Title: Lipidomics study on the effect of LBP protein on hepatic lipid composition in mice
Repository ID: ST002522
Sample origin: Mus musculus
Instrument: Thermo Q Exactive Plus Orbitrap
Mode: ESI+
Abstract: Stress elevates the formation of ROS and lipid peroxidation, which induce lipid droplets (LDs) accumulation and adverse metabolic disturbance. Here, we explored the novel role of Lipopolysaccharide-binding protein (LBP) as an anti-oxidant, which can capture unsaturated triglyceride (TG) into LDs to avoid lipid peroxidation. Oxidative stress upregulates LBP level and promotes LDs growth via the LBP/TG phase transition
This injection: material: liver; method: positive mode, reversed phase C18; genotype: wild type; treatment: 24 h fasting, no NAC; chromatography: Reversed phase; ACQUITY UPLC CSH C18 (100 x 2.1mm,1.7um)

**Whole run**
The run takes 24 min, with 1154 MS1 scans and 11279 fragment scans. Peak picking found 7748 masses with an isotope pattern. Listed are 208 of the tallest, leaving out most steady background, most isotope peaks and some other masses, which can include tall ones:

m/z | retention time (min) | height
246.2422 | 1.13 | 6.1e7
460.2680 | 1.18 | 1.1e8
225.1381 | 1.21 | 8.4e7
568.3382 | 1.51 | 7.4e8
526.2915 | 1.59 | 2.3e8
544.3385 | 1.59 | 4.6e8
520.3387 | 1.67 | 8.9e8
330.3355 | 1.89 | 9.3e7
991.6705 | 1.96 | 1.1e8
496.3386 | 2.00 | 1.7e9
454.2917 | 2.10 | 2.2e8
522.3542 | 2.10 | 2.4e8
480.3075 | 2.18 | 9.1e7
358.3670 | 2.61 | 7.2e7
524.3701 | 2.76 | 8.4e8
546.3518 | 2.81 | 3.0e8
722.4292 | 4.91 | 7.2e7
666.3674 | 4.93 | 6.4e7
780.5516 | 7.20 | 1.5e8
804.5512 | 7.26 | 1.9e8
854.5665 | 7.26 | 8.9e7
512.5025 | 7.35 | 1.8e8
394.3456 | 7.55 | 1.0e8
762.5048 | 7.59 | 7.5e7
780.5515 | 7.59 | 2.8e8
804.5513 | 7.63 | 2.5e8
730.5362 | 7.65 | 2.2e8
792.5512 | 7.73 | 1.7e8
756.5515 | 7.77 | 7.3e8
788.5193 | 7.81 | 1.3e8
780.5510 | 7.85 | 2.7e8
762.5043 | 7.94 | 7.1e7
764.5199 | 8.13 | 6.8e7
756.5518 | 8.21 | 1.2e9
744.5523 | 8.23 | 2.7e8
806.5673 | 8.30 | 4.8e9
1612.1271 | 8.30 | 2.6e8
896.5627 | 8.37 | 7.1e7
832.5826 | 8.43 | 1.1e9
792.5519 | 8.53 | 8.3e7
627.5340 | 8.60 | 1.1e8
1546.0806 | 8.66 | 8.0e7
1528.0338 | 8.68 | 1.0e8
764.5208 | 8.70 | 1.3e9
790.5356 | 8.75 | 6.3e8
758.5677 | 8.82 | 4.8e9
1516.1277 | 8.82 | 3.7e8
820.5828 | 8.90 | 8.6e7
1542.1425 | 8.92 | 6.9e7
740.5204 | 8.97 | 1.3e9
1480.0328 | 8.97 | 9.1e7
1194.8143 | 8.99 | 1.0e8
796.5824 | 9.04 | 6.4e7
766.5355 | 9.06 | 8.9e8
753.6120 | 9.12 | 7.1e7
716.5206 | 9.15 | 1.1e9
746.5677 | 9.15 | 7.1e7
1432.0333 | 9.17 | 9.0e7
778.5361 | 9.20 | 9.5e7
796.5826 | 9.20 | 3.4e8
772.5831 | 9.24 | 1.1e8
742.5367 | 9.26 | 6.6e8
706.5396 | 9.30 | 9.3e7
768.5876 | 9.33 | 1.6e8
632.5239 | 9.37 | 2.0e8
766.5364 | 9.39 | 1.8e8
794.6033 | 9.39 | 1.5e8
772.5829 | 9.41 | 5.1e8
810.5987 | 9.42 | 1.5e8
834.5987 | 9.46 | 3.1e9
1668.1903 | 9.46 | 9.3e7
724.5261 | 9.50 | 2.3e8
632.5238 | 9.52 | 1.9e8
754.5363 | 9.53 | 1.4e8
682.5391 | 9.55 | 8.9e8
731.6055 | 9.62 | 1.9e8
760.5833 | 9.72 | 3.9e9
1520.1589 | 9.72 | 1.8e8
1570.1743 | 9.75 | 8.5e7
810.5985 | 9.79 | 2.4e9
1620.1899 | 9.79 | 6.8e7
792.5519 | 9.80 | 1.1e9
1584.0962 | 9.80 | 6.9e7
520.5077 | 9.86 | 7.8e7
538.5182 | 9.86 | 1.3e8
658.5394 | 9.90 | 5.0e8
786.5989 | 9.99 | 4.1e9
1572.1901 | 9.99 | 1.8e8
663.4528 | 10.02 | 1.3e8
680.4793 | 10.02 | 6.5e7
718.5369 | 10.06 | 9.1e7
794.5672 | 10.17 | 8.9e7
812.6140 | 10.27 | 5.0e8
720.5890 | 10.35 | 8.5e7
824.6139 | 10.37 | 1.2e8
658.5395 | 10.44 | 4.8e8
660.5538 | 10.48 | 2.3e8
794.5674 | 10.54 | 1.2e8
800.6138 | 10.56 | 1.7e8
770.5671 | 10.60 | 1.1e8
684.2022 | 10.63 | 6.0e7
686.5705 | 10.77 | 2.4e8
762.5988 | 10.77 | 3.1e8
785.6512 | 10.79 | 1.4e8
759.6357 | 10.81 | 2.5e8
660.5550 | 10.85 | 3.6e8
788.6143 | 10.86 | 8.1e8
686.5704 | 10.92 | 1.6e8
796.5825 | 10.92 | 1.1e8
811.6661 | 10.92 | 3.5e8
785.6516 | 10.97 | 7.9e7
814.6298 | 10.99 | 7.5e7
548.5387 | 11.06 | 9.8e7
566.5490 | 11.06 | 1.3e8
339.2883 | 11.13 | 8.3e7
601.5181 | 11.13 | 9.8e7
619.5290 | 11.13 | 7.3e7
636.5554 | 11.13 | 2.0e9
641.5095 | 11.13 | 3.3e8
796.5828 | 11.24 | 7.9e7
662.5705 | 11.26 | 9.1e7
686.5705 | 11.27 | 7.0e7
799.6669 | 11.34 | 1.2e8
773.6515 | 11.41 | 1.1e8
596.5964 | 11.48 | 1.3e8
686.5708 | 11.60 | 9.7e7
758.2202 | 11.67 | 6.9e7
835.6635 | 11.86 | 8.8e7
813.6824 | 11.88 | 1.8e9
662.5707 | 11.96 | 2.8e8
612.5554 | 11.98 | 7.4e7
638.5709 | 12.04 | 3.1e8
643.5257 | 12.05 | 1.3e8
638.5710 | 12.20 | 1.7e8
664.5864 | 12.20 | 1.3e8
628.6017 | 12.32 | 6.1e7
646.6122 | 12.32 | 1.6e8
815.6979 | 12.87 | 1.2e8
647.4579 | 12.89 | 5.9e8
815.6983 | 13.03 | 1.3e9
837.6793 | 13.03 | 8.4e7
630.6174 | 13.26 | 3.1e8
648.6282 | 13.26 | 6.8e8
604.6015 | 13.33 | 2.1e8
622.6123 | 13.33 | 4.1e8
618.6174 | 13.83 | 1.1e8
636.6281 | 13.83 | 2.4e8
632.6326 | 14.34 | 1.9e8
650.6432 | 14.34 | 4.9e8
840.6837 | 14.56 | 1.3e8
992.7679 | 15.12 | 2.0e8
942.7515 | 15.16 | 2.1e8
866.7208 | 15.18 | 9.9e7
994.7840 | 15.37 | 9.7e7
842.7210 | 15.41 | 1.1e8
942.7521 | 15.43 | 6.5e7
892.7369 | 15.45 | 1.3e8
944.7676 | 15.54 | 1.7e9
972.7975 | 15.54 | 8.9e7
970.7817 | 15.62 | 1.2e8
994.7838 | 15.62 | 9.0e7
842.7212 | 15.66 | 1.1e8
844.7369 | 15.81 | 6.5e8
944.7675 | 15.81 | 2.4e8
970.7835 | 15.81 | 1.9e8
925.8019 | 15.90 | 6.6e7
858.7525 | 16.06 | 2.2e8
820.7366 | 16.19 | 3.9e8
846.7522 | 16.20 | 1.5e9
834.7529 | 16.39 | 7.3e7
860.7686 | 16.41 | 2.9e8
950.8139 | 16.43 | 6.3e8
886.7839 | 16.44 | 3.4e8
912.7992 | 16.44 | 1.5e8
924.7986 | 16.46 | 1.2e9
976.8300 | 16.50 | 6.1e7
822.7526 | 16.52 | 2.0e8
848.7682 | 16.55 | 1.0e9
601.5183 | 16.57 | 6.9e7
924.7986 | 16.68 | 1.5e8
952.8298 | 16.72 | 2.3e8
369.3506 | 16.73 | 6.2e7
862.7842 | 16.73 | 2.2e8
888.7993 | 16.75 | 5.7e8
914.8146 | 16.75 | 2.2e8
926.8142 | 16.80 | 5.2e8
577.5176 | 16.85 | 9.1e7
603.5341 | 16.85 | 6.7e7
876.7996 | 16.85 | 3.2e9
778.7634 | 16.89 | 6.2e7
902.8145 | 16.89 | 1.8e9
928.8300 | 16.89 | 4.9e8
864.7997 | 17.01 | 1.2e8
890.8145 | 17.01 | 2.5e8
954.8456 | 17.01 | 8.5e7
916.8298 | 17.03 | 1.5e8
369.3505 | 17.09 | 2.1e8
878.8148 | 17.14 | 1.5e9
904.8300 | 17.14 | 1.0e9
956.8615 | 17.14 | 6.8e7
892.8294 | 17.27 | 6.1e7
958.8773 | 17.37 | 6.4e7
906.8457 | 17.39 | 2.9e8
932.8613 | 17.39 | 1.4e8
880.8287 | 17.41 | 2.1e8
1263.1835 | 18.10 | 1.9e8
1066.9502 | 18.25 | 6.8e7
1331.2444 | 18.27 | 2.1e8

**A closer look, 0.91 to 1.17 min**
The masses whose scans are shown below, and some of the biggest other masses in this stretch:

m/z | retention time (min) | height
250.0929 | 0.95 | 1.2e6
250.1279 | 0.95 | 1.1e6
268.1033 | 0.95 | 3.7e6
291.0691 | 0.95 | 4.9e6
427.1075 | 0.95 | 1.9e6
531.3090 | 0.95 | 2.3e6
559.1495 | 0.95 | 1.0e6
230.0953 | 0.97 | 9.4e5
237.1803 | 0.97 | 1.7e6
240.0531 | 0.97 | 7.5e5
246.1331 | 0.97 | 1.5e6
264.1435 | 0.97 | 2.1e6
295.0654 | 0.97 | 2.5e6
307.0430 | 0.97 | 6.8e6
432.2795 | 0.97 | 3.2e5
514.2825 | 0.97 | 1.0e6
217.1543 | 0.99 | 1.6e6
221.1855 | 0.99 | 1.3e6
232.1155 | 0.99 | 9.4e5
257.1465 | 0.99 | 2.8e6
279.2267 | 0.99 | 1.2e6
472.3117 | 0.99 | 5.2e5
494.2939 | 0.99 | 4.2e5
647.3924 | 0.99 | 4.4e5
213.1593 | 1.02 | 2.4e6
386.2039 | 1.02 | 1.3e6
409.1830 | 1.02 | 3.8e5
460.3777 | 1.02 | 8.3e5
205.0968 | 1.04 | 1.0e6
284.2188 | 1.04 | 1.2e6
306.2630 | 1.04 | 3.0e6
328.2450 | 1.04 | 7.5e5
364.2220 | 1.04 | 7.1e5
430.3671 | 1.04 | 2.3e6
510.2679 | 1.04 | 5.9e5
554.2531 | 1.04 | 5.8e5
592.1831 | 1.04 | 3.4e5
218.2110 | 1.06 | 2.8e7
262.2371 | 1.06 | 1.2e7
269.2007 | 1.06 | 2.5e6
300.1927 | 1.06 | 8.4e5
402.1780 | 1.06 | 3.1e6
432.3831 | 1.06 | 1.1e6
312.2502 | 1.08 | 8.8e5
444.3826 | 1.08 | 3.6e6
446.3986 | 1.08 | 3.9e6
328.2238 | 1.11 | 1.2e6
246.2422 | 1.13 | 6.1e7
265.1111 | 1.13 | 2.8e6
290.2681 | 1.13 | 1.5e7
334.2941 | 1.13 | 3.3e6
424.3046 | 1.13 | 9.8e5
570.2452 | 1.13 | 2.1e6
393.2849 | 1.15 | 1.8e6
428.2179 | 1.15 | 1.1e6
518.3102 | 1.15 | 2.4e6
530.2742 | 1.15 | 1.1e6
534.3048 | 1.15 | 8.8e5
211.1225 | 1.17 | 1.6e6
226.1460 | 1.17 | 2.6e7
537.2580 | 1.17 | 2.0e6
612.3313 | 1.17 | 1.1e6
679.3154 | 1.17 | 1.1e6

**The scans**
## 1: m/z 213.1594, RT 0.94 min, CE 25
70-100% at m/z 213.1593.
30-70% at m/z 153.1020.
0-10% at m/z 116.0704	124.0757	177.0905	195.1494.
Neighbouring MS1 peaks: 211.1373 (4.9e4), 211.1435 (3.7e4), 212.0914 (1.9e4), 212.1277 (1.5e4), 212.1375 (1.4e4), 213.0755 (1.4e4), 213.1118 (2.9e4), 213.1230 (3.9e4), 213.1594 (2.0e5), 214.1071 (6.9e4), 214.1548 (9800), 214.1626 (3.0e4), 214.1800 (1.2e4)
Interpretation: The ion is C11H21N2O2+.
Peak formulas, by exact mass: 213.1593 C11H21N2O2+ precursor; 195.1494 C11H19N2O+ (H2O lost); 153.1020 C8H13N2O+ (C3H8O lost); 124.0757 C7H10NO+ (C4H11NO lost); 116.0704 C5H10NO2+ (C6H11N lost)

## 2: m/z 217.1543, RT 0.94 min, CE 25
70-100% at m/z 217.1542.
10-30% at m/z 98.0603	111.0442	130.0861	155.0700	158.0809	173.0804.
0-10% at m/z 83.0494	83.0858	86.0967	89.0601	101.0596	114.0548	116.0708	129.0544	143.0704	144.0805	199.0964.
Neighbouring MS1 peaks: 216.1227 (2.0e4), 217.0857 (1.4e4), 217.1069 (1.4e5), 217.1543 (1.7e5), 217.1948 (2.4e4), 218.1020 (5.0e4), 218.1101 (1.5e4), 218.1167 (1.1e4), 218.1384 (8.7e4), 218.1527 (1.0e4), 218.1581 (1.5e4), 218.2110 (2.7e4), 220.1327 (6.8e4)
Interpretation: Tentative composition C10H21N2O3+. Another ion of the same compound would help confirm this. The spectrum may be mixed.
Peak formulas, by exact mass: 217.1542 C10H21N2O3+ precursor; 158.0809 C7H12NO3+ (C3H9N lost); 143.0704 C7H11O3+ (C3H10N2 lost); 130.0861 C6H12NO2+ (C4H9NO lost); 129.0544 C6H9O3+ (C4H12N2 lost); 116.0708 C5H10NO2+; 114.0548 C5H8NO2+; 111.0442 C6H7O2+; 101.0596 C5H9O2+; 98.0603 C5H8NO+; 89.0601 C4H9O2+; 86.0967 C5H12N+; 83.0858 C6H11+; 83.0494 C5H7O+

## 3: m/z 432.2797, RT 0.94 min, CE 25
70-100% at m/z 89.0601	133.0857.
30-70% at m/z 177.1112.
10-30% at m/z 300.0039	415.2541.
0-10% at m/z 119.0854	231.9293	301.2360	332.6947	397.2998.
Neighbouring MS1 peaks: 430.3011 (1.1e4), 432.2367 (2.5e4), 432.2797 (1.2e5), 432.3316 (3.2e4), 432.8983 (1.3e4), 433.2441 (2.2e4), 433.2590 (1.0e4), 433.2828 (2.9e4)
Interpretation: [M+NH4]+ of C18H38O10: Nonaethylene glycol, OCCOCCOCCOCCOCCOCCOCCOCCOCCO, or an isomer much like it. Likely class: Organooxygen compounds.
Peak formulas, by exact mass: 415.2541 C18H39O10+ (NH3 lost); 133.0857 C6H13O3+; 119.0854 C9H11+; 89.0601 C4H9O2+
Possible structures for C18H38O10 [M+NH4]+ (probability): Nonaethylene glycol, OCCOCCOCCOCCOCCOCCOCCOCCOCCO (0.48); something else (0.52)

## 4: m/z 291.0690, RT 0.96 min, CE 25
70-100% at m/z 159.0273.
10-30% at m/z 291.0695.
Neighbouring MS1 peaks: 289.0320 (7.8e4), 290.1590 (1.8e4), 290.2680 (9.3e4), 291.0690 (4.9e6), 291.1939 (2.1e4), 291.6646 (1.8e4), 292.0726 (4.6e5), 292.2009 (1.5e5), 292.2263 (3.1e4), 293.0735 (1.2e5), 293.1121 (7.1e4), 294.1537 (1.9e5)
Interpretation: Likely Inosine, O=c1nc[nH]c2c1ncn2C1OC(CO)C(O)C1O (C10H12N4O5, [M+Na]+). Likely class: Purine nucleosides. Another ion of the same compound would help confirm this.
Peak formulas, by exact mass: 291.0695 C10H12N4NaO5+ precursor; 159.0273 C5H4N4NaO+

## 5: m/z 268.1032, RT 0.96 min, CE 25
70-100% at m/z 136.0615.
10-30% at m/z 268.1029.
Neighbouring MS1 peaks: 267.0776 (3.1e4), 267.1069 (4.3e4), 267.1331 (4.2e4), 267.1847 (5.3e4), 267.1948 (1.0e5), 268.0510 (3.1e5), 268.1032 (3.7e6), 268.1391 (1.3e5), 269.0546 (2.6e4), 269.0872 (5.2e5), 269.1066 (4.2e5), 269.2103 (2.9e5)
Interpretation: Ion C10H14N5O4+, likely [M+H]+ of C10H13N5O4; structure open.
Peak formulas, by exact mass: 268.1029 C10H14N5O4+ precursor; 136.0615 C5H6N5+
Possible structures for C10H13N5O4 [M+H]+ (probability): Adenosine, Nc1ncnc2c1ncn2C1OC(CO)C(O)C1O (0.32); 2-(6-aminopurin-9-yl)-5-methoxyoxolane-3,4-diol, COC1OC(n2cnc3c(N)ncnc32)C(O)C1O (0.08); 2-(hydroxymethyl)-5-(2-imino-1H-purin-9-yl)oxolane-3,4-diol, N=c1nc2c(c[nH]1)ncn2C1OC(CO)C(O)C1O (0.04); 2-(6-aminopurin-9-yl)oxane-3,4,5-triol, Nc1ncnc2c1ncn2C1OCC(O)C(O)C1O (0.03); something else (0.53)

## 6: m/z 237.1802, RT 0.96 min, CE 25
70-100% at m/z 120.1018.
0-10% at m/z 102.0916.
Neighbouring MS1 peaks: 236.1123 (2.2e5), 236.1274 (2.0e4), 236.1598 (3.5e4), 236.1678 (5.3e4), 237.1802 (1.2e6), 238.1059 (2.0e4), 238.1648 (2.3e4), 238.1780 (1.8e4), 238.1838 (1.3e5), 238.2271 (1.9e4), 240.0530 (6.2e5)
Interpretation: The ion is C10H25N2O4+.
Peak formulas, by exact mass: 120.1018 C5H14NO2+; 102.0916 C5H12NO+

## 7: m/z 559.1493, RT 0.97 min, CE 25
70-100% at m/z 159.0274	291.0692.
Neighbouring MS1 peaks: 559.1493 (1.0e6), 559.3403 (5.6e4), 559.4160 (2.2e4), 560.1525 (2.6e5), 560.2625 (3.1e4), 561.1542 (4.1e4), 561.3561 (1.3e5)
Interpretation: Appears at about the same time as scan 4, and together they fit one molecule, C10H12N4O5, as [M+Na]+ there and [2M+Na]+ here. So this ion is probably C20H24N8NaO10+.

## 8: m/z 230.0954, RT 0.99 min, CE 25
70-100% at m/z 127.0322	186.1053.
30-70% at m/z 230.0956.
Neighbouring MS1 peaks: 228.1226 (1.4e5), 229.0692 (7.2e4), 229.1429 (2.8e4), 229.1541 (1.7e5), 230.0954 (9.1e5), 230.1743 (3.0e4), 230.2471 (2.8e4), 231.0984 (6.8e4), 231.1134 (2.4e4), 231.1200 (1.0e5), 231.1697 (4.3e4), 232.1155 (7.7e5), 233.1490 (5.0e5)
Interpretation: The ion is C9H16N3O2S+.
Peak formulas, by exact mass: 230.0956 C9H16N3O2S+ precursor; 186.1053 C8H16N3S+ (CO2 lost); 127.0322 C5H7N2S+

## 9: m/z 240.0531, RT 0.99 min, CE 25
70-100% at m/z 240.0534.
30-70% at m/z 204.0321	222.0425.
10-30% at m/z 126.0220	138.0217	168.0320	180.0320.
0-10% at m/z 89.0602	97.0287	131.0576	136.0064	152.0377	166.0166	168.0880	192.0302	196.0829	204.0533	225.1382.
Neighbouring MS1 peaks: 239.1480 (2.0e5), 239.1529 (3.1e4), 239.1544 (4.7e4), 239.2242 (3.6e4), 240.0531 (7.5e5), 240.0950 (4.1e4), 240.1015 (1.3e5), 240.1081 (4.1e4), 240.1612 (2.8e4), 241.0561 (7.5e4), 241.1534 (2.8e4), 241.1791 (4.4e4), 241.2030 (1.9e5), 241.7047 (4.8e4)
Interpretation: The ion is C7H14NO6S+.
Peak formulas, by exact mass: 240.0534 C7H14NO6S+ precursor; 222.0425 C7H12NO5S+ (H2O lost); 204.0321 C7H10NO4S+ (2 H2O lost); 196.0829 C6H14NO6+ (CS lost); 180.0320 C5H10NO4S+ (C2H4O2 lost); 168.0320 C4H10NO4S+ (C3H4O2 lost); 166.0166 C4H8NO4S+ (C3H6O2 lost); 152.0377 C4H10NO3S+ (C3H4O3 lost); 138.0217 C3H8NO3S+; 136.0064 C3H6NO3S+; 126.0220 C2H8NO3S+; 97.0287 C5H5O2+; 89.0602 C4H9O2+
Possible structures for C7H15NO7S [M+H-H2O]+ (probability): O=CC(O)C(O)C(O)CNCCS(=O)(=O)O (in silico) (0.22); something else (0.78)

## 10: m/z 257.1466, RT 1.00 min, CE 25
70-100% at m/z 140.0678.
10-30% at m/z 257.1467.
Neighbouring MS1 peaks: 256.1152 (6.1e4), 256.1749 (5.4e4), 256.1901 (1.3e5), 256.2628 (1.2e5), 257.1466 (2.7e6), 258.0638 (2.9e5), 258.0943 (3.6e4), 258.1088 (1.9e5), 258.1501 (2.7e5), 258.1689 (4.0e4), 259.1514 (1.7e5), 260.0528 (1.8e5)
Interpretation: The ion is C10H22N2NaO4+. Another ion of the same compound would help confirm this.
Peak formulas, by exact mass: 257.1467 C10H22N2NaO4+ precursor; 140.0678 C5H11NNaO2+

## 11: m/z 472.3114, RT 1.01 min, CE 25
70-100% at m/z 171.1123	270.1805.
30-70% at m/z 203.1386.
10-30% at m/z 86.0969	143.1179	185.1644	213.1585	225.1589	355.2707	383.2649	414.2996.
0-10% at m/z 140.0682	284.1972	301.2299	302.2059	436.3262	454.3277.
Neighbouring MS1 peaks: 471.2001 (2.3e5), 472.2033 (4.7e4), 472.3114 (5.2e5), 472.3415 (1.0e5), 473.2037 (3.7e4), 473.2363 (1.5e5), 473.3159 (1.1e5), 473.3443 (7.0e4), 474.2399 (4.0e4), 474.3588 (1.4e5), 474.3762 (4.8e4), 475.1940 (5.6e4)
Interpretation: Ion C22H42N5O6+, likely [M+H]+ of C22H41N5O6; structure open.
Peak formulas, by exact mass: 383.2649 C19H35N4O4+ (C3H7NO2 lost); 355.2707 C18H35N4O3+; 284.1972 C14H26N3O3+; 270.1805 C13H24N3O3+; 225.1589 C10H19N5O+•; 203.1386 C9H19N2O3+; 185.1644 C10H21N2O+; 171.1123 C8H15N2O2+; 143.1179 C7H15N2O+; 86.0969 C5H12N+

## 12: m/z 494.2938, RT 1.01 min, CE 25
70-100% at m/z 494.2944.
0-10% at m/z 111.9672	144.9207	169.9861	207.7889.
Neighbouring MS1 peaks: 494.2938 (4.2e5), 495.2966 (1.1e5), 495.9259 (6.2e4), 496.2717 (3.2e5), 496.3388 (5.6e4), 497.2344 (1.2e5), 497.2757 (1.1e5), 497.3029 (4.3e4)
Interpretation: Comes out with scan 11, and together they fit one molecule, C22H41N5O6, as [M+H]+ there and [M+Na]+ here. So this ion is probably C22H41N5NaO6+.

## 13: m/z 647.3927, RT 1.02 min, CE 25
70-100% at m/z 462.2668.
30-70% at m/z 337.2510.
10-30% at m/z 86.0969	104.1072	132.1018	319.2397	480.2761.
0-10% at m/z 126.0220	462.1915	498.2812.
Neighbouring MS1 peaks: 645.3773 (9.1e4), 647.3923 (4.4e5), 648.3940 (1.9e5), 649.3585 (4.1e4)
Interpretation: Small ions: 104.1072 C5H14NO+, 86.0969 C5H12N+.

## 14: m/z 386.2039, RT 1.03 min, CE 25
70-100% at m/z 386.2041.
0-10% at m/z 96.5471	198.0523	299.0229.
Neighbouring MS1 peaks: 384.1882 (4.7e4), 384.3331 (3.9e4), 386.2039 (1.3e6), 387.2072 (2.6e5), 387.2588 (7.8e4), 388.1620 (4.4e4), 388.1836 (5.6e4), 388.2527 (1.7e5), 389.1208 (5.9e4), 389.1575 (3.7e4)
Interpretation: The ion is C19H29N3NaO4+. Another ion of the same compound would help confirm this.

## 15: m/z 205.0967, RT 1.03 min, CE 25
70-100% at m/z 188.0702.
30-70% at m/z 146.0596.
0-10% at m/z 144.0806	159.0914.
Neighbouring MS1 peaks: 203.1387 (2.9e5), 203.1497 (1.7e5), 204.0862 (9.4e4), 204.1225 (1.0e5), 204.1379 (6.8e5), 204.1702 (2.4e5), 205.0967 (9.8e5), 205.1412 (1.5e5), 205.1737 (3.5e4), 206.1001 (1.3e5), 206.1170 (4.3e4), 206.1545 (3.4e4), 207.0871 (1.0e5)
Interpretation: Tryptophan, C11H12N2O2, [M+H]+, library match (level 2). SMILES C(c1c[nH]c2ccccc12)C(N)C(=O)O Ambiguous: O=C(O)CNCc1c[nH]c2ccccc12 fits too.
Peak formulas, by exact mass: 188.0702 C11H10NO2+ (NH3 lost); 159.0914 C10H11N2+ (CH2O2 lost); 146.0596 C9H8NO+ (C2H5NO lost); 144.0806 C10H10N+ (CH3NO2 lost)

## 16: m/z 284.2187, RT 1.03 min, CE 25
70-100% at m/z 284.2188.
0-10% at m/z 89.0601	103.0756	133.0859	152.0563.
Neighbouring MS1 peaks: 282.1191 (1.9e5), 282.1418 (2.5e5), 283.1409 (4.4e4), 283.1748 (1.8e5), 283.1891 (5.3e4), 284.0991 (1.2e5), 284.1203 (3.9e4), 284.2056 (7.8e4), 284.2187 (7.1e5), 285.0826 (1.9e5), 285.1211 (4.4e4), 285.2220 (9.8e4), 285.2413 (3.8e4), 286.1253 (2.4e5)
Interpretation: The ion is C14H31NNaO3+. Another ion of the same compound would help confirm this.

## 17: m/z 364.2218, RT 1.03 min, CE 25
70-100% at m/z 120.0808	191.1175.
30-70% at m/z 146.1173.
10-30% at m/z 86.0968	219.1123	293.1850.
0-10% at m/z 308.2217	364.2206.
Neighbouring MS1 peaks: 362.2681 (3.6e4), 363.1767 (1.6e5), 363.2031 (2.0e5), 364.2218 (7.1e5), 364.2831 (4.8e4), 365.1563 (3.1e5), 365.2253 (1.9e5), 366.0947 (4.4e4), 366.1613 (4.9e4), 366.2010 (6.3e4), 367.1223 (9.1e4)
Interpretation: Ion C19H30N3O4+, likely [M+H]+ of C19H29N3O4; structure open. Likely class: Polypeptides.
Peak formulas, by exact mass: 364.2206 C19H30N3O4+ precursor; 308.2217 C18H30NO3+ (CN2O lost); 219.1123 C12H15N2O2+; 191.1175 C11H15N2O+; 146.1173 C7H16NO2+; 120.0808 C8H10N+; 86.0968 C5H12N+
Possible structures for C19H29N3O4 [M+H]+ (probability): COC(=O)C(CC(C)C)NC(=O)C(Cc1ccccc1)NC(=O)C(C)N (in silico) (0.14); something else (0.86)

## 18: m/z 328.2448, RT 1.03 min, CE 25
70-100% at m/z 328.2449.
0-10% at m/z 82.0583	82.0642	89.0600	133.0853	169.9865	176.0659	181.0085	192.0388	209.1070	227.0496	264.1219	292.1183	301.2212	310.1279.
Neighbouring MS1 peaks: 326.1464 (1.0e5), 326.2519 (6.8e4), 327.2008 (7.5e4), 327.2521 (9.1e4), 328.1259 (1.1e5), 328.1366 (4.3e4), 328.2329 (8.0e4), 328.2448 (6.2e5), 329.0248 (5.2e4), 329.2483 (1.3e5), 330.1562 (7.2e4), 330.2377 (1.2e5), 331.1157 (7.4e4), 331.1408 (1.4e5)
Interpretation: Tentative composition C16H35NNaO4+. Another ion of the same compound would help confirm this.

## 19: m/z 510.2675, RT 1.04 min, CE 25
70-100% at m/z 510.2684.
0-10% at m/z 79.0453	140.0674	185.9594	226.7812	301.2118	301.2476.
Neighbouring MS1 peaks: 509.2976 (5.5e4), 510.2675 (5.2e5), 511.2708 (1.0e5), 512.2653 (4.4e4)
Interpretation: Comes out with scan 11, and the two masses fit one molecule, C22H41N5O6, as [M+H]+ there and [M+K]+ here. So this ion is probably C22H41KN5O6+.

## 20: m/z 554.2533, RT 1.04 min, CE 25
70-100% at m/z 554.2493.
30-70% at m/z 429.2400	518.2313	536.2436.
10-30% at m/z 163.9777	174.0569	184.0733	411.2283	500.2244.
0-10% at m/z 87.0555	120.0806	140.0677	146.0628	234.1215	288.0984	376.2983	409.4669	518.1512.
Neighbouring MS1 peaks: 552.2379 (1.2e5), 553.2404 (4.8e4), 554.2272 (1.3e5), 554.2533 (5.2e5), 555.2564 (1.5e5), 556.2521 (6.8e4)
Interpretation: Mass differences fit H2O to 536.2436, 3 H2O to 500.2244. Small ions: 120.0806 C8H10N+, 87.0555 C3H7N2O+.

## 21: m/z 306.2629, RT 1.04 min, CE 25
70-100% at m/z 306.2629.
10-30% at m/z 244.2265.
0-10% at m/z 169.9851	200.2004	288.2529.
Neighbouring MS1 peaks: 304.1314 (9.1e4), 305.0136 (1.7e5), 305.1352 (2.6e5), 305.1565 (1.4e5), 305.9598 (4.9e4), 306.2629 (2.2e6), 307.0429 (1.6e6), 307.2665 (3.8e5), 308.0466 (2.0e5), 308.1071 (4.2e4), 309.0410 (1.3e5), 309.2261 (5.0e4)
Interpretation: [M+H]+ of C16H35NO4; best candidate, uncertain: 2-[2-[2-(2-hydroxyethoxy)ethyl-octylamino]ethoxy]ethanol, CCCCCCCCN(CCOCCO)CCOCCO.
Peak formulas, by exact mass: 306.2629 C16H36NO4+ precursor; 288.2529 C16H34NO3+ (H2O lost); 244.2265 C14H30NO2+ (C2H6O2 lost); 200.2004 C12H26NO+
Possible structures for C16H35NO4 [M+H]+ (probability): 2-[2-[2-(2-hydroxyethoxy)ethyl-octylamino]ethoxy]ethanol, CCCCCCCCN(CCOCCO)CCOCCO (0.66); something else (0.34)

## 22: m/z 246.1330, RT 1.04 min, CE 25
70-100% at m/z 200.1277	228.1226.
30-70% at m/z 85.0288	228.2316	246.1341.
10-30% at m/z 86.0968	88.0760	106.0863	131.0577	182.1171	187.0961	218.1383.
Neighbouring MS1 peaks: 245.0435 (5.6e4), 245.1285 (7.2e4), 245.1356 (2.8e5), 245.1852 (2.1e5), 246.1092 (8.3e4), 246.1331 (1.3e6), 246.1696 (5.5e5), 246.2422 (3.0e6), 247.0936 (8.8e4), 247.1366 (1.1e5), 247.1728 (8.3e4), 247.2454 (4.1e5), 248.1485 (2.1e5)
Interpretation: The ion is C11H20NO5+.
Peak formulas, by exact mass: 246.1341 C11H20NO5+ precursor; 228.1226 C11H18NO4+ (H2O lost); 218.1383 C10H20NO4+ (CO lost); 200.1277 C10H18NO3+ (CH2O2 lost); 187.0961 C9H15O4+ (C2H5NO lost); 182.1171 C10H16NO2+ (CH2O2 + H2O lost); 106.0863 C4H12NO2+; 88.0760 C4H10NO+; 86.0968 C5H12N+; 85.0288 C4H5O2+

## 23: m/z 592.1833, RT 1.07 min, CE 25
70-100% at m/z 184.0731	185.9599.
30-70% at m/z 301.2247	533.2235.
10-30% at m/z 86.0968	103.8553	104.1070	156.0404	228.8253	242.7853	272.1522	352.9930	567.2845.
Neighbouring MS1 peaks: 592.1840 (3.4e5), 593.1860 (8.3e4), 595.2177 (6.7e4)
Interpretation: Small ions: 104.1070 C5H14NO+, 86.0968 C5H12N+.

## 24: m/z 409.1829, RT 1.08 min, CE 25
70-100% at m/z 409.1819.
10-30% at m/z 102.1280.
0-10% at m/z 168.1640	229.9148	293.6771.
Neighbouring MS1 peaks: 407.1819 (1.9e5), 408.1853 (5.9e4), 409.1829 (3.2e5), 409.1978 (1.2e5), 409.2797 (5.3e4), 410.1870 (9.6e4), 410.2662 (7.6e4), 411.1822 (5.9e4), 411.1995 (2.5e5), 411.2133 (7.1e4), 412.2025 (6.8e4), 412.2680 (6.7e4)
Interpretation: Tentative composition C16H34KO9+. Another ion of the same compound would help confirm this.

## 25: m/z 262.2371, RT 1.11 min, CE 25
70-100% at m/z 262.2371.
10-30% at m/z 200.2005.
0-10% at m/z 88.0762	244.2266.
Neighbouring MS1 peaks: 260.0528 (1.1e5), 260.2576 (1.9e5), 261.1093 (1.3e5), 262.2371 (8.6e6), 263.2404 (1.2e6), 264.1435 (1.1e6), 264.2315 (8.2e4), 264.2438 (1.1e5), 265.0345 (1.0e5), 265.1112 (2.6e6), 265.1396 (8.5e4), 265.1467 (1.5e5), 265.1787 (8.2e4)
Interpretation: Elutes with scan 16, and the two masses fit one molecule, C14H31NO3, as [M+Na]+ there and [M+H]+ here. [M+H]+ of C14H31NO3; best candidate, uncertain: 2-[2-(2-hydroxyethoxy)ethyl-octylamino]ethanol, CCCCCCCCN(CCO)CCOCCO. Likely class: Organonitrogen compounds.
Peak formulas, by exact mass: 262.2371 C14H32NO3+ precursor; 244.2266 C14H30NO2+ (H2O lost); 200.2005 C12H26NO+ (C2H6O2 lost); 88.0762 C4H10NO+
Possible structures for C14H31NO3 [M+H]+ (probability): 2-[2-(2-hydroxyethoxy)ethyl-octylamino]ethanol, CCCCCCCCN(CCO)CCOCCO (0.69); something else (0.31)

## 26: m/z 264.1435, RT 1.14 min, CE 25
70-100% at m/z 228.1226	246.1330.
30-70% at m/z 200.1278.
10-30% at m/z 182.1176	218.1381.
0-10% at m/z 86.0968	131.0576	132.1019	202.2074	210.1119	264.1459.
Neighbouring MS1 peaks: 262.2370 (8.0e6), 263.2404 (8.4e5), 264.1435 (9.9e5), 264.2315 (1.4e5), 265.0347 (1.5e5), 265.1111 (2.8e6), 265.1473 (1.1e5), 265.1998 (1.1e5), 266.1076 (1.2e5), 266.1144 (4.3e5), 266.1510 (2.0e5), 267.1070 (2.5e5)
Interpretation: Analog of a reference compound (CC(C)CC(NC(C=O)C(O)C(O)C(O)CO)C(=O)O); mass difference -30.0106, -CH2O. Ion C11H22NO6+, neutral C11H21NO6. Treat the relationship as a lead only.
Peak formulas, by exact mass: 264.1459 C11H22NO6+ precursor; 246.1330 C11H20NO5+ (H2O lost); 228.1226 C11H18NO4+ (2 H2O lost); 218.1381 C10H20NO4+ (CH2O2 lost); 210.1119 C11H16NO3+ (3 H2O lost); 200.1278 C10H18NO3+ (CH2O2 + H2O lost); 182.1176 C10H16NO2+; 132.1019 C6H14NO2+; 86.0968 C5H12N+

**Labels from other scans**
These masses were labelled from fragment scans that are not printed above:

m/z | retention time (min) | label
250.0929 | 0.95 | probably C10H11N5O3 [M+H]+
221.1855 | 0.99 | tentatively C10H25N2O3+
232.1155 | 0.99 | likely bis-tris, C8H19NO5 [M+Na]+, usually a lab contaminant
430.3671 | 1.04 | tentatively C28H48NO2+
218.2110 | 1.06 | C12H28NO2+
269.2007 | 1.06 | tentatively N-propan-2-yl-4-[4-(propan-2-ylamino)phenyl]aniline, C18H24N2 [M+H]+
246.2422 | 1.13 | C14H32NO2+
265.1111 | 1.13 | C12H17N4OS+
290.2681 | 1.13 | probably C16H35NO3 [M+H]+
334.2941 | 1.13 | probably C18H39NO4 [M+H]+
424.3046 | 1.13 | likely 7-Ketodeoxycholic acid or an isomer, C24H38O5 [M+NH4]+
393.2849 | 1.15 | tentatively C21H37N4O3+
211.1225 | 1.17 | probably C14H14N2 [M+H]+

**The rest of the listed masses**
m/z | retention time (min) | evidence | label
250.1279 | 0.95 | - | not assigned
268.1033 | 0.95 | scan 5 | probably C10H13N5O4 [M+H]+
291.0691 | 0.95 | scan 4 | likely Inosine, C10H12N4O5 [M+Na]+
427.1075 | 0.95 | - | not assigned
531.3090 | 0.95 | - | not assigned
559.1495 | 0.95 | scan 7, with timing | probably [2M+Na]+ of the molecule that gives 291.0691 (likely Inosine)
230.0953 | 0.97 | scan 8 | C9H16N3O2S+
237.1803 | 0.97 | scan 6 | C10H25N2O4+
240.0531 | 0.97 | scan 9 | C7H14NO6S+
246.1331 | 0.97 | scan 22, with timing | C11H20NO5+, probably an in-source fragment of the molecule that gives 264.1435 (C11H22NO6+)
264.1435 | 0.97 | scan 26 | C11H22NO6+
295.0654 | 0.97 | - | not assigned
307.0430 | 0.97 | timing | probably [M+K]+ of the molecule that gives 291.0691 (likely Inosine)
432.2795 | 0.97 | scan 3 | Nonaethylene glycol or an isomer, C18H38O10 [M+NH4]+, usually a lab contaminant
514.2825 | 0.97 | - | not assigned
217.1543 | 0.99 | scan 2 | tentatively C10H21N2O3+ (the spectrum may be mixed)
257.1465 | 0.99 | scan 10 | probably C10H22N2NaO4+
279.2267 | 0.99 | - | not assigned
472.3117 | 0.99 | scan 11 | probably C22H41N5O6 [M+H]+
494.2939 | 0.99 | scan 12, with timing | probably [M+Na]+ of the molecule that gives 472.3117 (C22H41N5O6)
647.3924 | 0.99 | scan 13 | not assigned
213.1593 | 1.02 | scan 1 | C11H21N2O2+
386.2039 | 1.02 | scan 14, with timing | probably [M+Na]+ of the molecule that gives 364.2220 (C19H29N3O4)
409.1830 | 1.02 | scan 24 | tentatively C16H34KO9+
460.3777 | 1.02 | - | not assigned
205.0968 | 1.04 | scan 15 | putatively Tryptophan or an isomer, C11H12N2O2 [M+H]+
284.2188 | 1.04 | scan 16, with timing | probably [M+Na]+ of the molecule that gives 262.2371 (C14H31NO3), usually a lab contaminant
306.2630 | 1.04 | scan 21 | tentatively 2-[2-[2-(2-hydroxyethoxy)ethyl-octylamino]ethoxy]ethanol, C16H35NO4 [M+H]+, usually a lab contaminant
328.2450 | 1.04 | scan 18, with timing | probably [M+Na]+ of the molecule that gives 306.2630 (C16H35NO4), usually a lab contaminant
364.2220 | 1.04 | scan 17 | probably C19H29N3O4 [M+H]+
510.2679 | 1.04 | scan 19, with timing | probably [M+K]+ of the molecule that gives 472.3117 (C22H41N5O6)
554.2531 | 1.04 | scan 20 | not assigned
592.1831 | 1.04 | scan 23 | not assigned
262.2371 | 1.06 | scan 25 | tentatively 2-[2-(2-hydroxyethoxy)ethyl-octylamino]ethanol, C14H31NO3 [M+H]+, usually a lab contaminant
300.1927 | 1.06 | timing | probably [M+K]+ of the molecule that gives 262.2371 (C14H31NO3), usually a lab contaminant
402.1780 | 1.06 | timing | probably [M+K]+ of the molecule that gives 364.2220 (C19H29N3O4)
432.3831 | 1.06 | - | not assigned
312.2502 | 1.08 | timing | probably [M+Na]+ of the molecule that gives 290.2681 (C16H35NO3)
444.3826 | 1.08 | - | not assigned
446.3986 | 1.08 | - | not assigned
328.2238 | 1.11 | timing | probably [M+K]+ of the molecule that gives 290.2681 (C16H35NO3)
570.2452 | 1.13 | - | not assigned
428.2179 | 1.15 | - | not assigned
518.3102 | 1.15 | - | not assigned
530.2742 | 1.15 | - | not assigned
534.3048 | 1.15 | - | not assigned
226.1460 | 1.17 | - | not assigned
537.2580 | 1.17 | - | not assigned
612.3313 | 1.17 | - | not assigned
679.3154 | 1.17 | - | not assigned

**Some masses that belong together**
- At 0.95 min, 3 masses probably come from one molecule, likely Inosine (C10H12N4O5): 291.0691 [M+Na]+, 307.0430 [M+K]+ and 559.1495 [2M+Na]+.
- At 0.99 min, 3 masses probably come from one molecule, C22H41N5O6: 472.3117 [M+H]+, 494.2939 [M+Na]+ and 510.2679 [M+K]+.
- At 1.04 min, 2 masses probably come from one molecule, tentatively 2-[2-[2-(2-hydroxyethoxy)ethyl-octylamino]ethoxy]ethanol (C16H35NO4), usually a lab contaminant: 306.2630 [M+H]+ and 328.2450 [M+Na]+.
- At 1.04 min, 3 masses probably come from one molecule, C19H29N3O4: 364.2220 [M+H]+, 386.2039 [M+Na]+ and 402.1780 [M+K]+.
- At 1.06 min, 3 masses probably come from one molecule, tentatively 2-[2-(2-hydroxyethoxy)ethyl-octylamino]ethanol (C14H31NO3), usually a lab contaminant: 262.2371 [M+H]+, 284.2188 [M+Na]+ and 300.1927 [M+K]+.
- At 1.13 min, 3 masses probably come from one molecule, C16H35NO3: 290.2681 [M+H]+, 312.2502 [M+Na]+ and 328.2238 [M+K]+.